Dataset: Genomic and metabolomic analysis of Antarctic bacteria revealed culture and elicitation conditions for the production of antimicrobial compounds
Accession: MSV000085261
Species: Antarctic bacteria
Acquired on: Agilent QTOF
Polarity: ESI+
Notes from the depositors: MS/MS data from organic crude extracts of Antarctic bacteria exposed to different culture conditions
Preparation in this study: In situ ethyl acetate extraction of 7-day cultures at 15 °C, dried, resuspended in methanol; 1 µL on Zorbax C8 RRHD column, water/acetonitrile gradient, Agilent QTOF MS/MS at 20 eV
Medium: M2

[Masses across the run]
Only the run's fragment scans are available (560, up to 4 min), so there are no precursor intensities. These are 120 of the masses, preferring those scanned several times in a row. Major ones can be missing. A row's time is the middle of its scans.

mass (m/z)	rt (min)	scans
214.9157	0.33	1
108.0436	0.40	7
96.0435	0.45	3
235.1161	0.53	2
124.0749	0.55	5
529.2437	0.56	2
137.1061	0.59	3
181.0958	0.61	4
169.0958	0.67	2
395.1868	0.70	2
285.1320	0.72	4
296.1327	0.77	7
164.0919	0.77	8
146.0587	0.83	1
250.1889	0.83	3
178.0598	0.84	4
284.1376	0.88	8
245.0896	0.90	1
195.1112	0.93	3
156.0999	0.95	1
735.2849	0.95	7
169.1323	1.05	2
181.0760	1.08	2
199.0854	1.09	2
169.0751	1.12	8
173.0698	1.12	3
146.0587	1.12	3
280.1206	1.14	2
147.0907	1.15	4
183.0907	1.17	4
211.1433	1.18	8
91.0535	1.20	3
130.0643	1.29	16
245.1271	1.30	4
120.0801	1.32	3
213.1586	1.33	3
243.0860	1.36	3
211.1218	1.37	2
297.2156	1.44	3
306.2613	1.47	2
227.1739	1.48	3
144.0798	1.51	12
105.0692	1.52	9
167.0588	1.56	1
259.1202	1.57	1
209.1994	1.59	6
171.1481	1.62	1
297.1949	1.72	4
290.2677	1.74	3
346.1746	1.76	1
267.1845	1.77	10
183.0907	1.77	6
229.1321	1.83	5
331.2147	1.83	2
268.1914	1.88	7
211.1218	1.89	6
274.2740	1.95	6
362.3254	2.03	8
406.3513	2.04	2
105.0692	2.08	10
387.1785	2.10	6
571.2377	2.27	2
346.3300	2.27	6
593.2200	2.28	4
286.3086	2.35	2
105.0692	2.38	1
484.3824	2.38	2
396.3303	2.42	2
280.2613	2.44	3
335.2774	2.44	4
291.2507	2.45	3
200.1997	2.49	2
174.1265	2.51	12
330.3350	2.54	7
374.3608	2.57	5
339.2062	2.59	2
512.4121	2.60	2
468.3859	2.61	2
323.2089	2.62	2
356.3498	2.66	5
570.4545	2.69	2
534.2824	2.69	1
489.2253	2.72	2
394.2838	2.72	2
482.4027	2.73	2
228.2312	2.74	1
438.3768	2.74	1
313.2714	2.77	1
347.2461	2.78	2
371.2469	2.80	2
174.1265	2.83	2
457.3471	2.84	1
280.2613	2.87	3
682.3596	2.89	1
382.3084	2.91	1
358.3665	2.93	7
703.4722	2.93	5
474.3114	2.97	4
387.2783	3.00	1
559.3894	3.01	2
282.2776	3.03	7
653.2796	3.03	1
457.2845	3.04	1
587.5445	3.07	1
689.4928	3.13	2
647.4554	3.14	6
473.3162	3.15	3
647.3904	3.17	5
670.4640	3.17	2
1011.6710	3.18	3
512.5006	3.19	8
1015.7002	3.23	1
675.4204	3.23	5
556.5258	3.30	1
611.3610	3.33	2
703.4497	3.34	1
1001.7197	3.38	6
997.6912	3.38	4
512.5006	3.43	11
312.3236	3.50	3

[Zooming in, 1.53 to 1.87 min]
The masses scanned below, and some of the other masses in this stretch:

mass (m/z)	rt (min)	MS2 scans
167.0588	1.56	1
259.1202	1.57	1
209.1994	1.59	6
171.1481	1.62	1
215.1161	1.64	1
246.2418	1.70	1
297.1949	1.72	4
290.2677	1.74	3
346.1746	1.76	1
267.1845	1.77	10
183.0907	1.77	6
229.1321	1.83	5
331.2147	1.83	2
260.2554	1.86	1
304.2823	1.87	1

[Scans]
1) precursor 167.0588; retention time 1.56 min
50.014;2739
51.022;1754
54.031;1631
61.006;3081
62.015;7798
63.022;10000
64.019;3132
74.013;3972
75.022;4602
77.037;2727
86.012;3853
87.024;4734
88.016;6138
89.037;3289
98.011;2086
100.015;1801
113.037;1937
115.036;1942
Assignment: Ion formula probably C11H7N2+. This ion alone may not settle the call.
Assigned peaks: 89.037 = C7H5+ | 64.019 = C4H2N+ | 63.022 = C5H3+ | 51.022 = C4H3+

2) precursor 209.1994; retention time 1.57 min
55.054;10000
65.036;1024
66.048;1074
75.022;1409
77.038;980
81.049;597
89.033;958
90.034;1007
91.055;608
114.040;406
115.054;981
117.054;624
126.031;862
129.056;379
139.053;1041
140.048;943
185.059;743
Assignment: Ion formula C13H25N2+; adduct and structure open. A better scan would help confirm this.
Assigned peaks: 91.055 = C7H7+ | 77.038 = C6H5+ | 55.054 = C4H7+

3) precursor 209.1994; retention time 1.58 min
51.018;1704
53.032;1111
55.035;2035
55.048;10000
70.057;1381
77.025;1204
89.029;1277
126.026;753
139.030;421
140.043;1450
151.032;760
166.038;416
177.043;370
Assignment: Ion formula probably C13H25N2+. A better scan would help confirm this. Much of the strong signal is not assigned to this ion.

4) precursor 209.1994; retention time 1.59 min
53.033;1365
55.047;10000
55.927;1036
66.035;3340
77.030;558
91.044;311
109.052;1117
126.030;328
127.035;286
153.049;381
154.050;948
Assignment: Ion formula probably C13H25N2+. A better scan would help confirm this. Much of the strong signal is not assigned to this ion.

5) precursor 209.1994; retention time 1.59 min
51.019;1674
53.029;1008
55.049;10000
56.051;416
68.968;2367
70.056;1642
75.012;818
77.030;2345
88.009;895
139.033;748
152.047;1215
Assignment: Ion formula probably C13H25N2+. A better scan would help confirm this. Much of the strong signal is not assigned to this ion.

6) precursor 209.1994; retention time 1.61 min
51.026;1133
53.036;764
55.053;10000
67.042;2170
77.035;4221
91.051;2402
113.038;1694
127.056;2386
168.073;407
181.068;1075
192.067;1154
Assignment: Ion formula C13H25N2+; adduct and structure open. A better scan would help confirm this.

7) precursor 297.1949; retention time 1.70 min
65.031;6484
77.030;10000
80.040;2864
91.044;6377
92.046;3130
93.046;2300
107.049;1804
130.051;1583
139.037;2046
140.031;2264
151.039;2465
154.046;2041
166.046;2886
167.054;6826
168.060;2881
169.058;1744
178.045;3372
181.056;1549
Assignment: Ion formula C19H25N2O+; adduct and structure open. A better scan would help confirm this. Much of the strong signal is not assigned to this ion.

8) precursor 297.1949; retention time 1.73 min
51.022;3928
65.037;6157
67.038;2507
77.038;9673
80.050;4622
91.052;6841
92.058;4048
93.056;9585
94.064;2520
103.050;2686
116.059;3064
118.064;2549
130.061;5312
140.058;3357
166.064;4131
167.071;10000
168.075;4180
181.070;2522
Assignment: Ion C19H25N2O+, likely [M+H]+ of C19H24N2O; structure open.
Assigned peaks: 166.064 = C12H8N+ | 118.064 = C8H8N+ | 94.064 = C6H8N+ | 80.050 = C5H6N+ | 77.038 = C6H5+ | 65.037 = C5H5+ | 51.022 = C4H3+

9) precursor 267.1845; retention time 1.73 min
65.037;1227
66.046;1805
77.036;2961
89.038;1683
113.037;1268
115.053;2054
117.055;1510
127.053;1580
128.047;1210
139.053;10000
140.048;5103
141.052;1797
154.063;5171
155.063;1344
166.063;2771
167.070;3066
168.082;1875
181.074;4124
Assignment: Probably not a sample metabolite as such: calcium adduct ion, CaC14H29NO+.

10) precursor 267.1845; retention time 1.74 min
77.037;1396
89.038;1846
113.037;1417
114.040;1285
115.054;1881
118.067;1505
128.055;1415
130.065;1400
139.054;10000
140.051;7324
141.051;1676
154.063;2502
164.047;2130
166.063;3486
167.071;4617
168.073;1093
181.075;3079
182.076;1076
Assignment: Probably not a sample metabolite as such: calcium adduct ion, CaC14H29NO+.

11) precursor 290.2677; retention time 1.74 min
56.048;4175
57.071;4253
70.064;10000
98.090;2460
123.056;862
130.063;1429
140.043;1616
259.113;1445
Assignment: Ion C16H36NO3+, likely [M+H]+ of C16H35NO3; structure open.
Candidates for C16H35NO3 [M+H]+, with the chance of each: 0.43 2-[decyl-[2-(2-hydroxyethoxy)ethyl]amino]ethanol, CCCCCCCCCCN(CCO)CCOCCO | 0.20 2-[2-decoxyethyl(2-hydroxyethyl)amino]ethanol, CCCCCCCCCCOCCN(CCO)CCO | 0.37 none of these
Assigned peaks: 70.064 = C4H8N+ | 57.071 = C4H9+ | 56.048 = C3H6N+

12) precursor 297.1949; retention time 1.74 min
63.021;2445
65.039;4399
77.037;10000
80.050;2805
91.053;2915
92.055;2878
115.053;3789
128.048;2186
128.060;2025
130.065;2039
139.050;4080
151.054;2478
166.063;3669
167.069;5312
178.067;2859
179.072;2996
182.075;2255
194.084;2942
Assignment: Ion C19H25N2O+, likely [M+H]+ of C19H24N2O; structure open. Much of the strong signal is not assigned to this ion.

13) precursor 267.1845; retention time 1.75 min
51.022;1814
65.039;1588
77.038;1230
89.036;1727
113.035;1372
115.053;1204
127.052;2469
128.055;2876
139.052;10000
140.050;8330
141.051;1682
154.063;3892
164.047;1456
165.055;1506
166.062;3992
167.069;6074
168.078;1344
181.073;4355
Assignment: Probably not a sample metabolite as such: calcium adduct ion, CaC14H29NO+.

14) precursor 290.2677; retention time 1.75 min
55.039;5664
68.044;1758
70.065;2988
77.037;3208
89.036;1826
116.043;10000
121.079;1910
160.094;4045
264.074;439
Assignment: Ion formula probably C16H36NO3+. A better scan would help confirm this. Much of the strong signal is not assigned to this ion.

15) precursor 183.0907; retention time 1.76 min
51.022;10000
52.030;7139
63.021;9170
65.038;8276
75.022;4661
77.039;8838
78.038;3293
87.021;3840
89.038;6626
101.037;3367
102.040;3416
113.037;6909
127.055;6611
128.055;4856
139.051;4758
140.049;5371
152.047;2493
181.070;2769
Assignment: Ion C12H11N2+, likely [M+H]+ of C12H10N2; structure open.
Candidates for C12H10N2 [M+H]+, with the chance of each: 0.07 5,10-dihydrophenazine, c1ccc2c(c1)Nc1ccccc1N2 | 0.05 9H-carbazol-3-amine, Nc1ccc2[nH]c3ccccc3c2c1 | 0.88 none of these
Assigned peaks: 140.049 = C10H6N+ | 127.055 = C10H7+ | 113.037 = C9H5+ | 101.037 = C8H5+ | 89.038 = C7H5+ | 77.039 = C6H5+ | 65.038 = C5H5+ | 51.022 = C4H3+

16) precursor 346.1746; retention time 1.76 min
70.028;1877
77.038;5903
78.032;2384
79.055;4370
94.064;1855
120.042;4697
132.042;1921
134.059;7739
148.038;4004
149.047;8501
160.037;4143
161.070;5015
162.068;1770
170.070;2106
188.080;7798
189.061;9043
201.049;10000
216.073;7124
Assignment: Ion C18H24N3O4+, likely [M+H]+ of C18H23N3O4; structure open.
Assigned peaks: 188.080 = C10H10N3O+ | 170.070 = C10H8N3+ | 161.070 = C9H9N2O+ | 160.037 = C9H6NO2+ | 148.038 = C8H6NO2+ | 134.059 = C8H8NO+ | 94.064 = C6H8N+ | 79.055 = C6H7+ | 78.032 = C5H4N+ | 77.038 = C6H5+ | 70.028 = C3H4NO+

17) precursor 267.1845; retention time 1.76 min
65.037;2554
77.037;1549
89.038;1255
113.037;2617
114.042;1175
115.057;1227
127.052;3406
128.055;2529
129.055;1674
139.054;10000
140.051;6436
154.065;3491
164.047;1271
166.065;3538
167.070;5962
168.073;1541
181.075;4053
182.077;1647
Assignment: Probably not a sample metabolite as such: calcium adduct ion, CaC14H29NO+.

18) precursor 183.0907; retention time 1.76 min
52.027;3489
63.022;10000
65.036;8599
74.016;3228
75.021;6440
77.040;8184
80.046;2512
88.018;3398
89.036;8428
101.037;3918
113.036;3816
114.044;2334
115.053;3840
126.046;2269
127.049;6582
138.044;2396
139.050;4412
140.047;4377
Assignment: Ion formula C12H11N2+; adduct and structure open. A better scan would help confirm this. Much of the strong signal is not assigned to this ion.

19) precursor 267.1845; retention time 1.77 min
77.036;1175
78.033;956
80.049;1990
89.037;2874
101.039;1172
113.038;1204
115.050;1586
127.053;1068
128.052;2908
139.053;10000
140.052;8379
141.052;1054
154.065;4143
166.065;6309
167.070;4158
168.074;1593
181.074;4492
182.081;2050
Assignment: Probably not a sample metabolite as such: calcium adduct ion, CaC14H29NO+.

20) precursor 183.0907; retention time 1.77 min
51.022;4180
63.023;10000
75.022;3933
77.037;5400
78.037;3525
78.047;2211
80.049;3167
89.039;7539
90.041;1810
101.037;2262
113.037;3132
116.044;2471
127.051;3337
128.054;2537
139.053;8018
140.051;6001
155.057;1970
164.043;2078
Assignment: Ion C12H11N2+, likely [M+H]+ of C12H10N2; structure open.
Candidates for C12H10N2 [M+H]+, with the chance of each: 0.07 5,10-dihydrophenazine, c1ccc2c(c1)Nc1ccccc1N2 | 0.05 9H-carbazol-3-amine, Nc1ccc2[nH]c3ccccc3c2c1 | 0.88 none of these
Assigned peaks: 139.053 = C11H7+ | 113.037 = C9H5+ | 101.037 = C8H5+ | 89.039 = C7H5+ | 80.049 = C5H6N+ | 63.023 = C5H3+ | 51.022 = C4H3+

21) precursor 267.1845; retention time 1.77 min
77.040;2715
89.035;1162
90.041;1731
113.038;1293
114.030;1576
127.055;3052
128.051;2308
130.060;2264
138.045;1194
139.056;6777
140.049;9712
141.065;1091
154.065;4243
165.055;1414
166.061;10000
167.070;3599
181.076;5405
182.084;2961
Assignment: Probably not a sample metabolite as such: calcium adduct ion, CaC14H29NO+.

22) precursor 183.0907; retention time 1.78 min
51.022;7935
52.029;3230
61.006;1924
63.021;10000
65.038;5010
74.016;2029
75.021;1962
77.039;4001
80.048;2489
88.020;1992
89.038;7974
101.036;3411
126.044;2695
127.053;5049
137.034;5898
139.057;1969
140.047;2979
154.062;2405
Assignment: Ion C12H11N2+, likely [M+H]+ of C12H10N2; structure open.
Candidates for C12H10N2 [M+H]+, with the chance of each: 0.20 5,10-dihydrophenazine, c1ccc2c(c1)Nc1ccccc1N2 | 0.05 9H-carbazol-3-amine, Nc1ccc2[nH]c3ccccc3c2c1 | 0.75 none of these
Assigned peaks: 127.053 = C10H7+ | 89.038 = C7H5+ | 80.048 = C5H6N+ | 77.039 = C6H5+ | 65.038 = C5H5+ | 63.021 = C5H3+ | 51.022 = C4H3+

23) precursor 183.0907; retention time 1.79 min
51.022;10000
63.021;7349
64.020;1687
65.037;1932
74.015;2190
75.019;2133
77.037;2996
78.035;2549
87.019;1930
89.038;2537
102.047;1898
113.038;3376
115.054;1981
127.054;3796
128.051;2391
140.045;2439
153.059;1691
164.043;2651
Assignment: Ion C12H11N2+, likely [M+H]+ of C12H10N2; structure open.
Candidates for C12H10N2 [M+H]+, with the chance of each: 0.20 5,10-dihydrophenazine, c1ccc2c(c1)Nc1ccccc1N2 | 0.05 9H-carbazol-3-amine, Nc1ccc2[nH]c3ccccc3c2c1 | 0.75 none of these
Assigned peaks: 127.054 = C10H7+ | 115.054 = C9H7+ | 113.038 = C9H5+ | 89.038 = C7H5+ | 78.035 = C5H4N+ | 77.037 = C6H5+ | 65.037 = C5H5+ | 63.021 = C5H3+ | 51.022 = C4H3+

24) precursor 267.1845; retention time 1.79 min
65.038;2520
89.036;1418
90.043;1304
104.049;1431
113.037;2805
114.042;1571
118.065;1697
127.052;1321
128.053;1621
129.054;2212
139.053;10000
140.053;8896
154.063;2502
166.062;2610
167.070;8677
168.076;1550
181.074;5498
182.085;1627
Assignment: Probably not a sample metabolite as such: calcium adduct ion, CaC14H29NO+.

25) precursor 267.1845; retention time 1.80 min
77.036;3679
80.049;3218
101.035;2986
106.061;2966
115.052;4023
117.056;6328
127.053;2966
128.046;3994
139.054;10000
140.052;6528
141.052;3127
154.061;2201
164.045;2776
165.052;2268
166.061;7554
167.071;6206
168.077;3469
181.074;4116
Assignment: Probably not a sample metabolite as such: calcium adduct ion, CaC14H29NO+.

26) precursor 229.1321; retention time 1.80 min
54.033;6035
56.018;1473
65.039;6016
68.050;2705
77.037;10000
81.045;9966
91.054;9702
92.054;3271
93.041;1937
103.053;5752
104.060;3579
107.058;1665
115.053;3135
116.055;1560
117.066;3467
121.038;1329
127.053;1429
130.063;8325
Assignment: Ion C14H17N2O+, likely [M+H]+ of C14H16N2O; structure open.
Candidates for C14H16N2O [M+H]+, with the chance of each: 0.13 1-(3-cyclopropylimidazol-4-yl)-2-phenylethanol, OC(Cc1ccccc1)c1cncn1C1CC1 | 0.87 none of these
Assigned peaks: 130.063 = C9H8N+ | 127.053 = C10H7+ | 121.038 = C6H5N2O+ | 115.053 = C9H7+ | 103.053 = C8H7+ | 91.054 = C7H7+ | 81.045 = C4H5N2+ | 77.037 = C6H5+ | 68.050 = C4H6N+ | 65.039 = C5H5+ | 54.033 = C3H4N+

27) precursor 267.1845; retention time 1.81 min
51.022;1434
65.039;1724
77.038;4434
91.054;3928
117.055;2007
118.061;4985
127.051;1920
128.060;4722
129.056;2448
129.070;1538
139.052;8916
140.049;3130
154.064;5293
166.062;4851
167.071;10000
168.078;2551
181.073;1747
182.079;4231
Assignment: Probably not a sample metabolite as such: calcium adduct ion, CaC14H29NO+.

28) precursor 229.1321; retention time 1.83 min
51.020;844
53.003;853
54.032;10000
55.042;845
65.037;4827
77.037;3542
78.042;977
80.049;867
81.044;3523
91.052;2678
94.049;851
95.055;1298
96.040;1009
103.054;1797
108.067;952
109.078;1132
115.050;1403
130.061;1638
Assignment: Ion C14H17N2O+, likely [M+H]+ of C14H16N2O; structure open.
Candidates for C14H16N2O [M+H]+, with the chance of each: 0.13 1-(3-cyclopropylimidazol-4-yl)-2-phenylethanol, OC(Cc1ccccc1)c1cncn1C1CC1 | 0.87 none of these
Assigned peaks: 103.054 = C8H7+ | 81.044 = C4H5N2+ | 80.049 = C5H6N+ | 77.037 = C6H5+ | 65.037 = C5H5+ | 54.032 = C3H4N+ | 53.003 = C3HO+

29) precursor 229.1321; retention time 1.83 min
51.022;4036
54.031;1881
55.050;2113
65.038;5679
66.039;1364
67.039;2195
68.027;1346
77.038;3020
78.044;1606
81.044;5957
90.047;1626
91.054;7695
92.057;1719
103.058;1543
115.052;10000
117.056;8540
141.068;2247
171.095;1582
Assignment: Ion formula probably C14H17N2O+.
Assigned peaks: 141.068 = C11H9+ | 115.052 = C9H7+ | 91.054 = C7H7+ | 81.044 = C4H5N2+ | 77.038 = C6H5+ | 65.038 = C5H5+ | 51.022 = C4H3+

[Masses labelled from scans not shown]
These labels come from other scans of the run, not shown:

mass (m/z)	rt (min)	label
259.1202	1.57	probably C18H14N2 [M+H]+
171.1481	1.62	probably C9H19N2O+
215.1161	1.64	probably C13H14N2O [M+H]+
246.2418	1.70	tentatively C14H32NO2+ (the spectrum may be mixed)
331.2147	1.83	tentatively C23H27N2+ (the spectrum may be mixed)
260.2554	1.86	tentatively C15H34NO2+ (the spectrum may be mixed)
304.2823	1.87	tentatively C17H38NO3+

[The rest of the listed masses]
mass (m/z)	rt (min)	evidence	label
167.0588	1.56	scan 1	tentatively C11H7N2+
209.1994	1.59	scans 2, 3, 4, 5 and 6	probably C13H25N2+
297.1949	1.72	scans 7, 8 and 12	probably C19H24N2O [M+H]+
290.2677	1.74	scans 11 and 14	probably C16H35NO3 [M+H]+
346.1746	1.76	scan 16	probably C18H23N3O4 [M+H]+
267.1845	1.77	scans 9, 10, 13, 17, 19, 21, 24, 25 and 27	probably a calcium adduct ion
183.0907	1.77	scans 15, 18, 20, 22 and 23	probably C12H10N2 [M+H]+
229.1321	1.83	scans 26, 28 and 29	probably C14H16N2O [M+H]+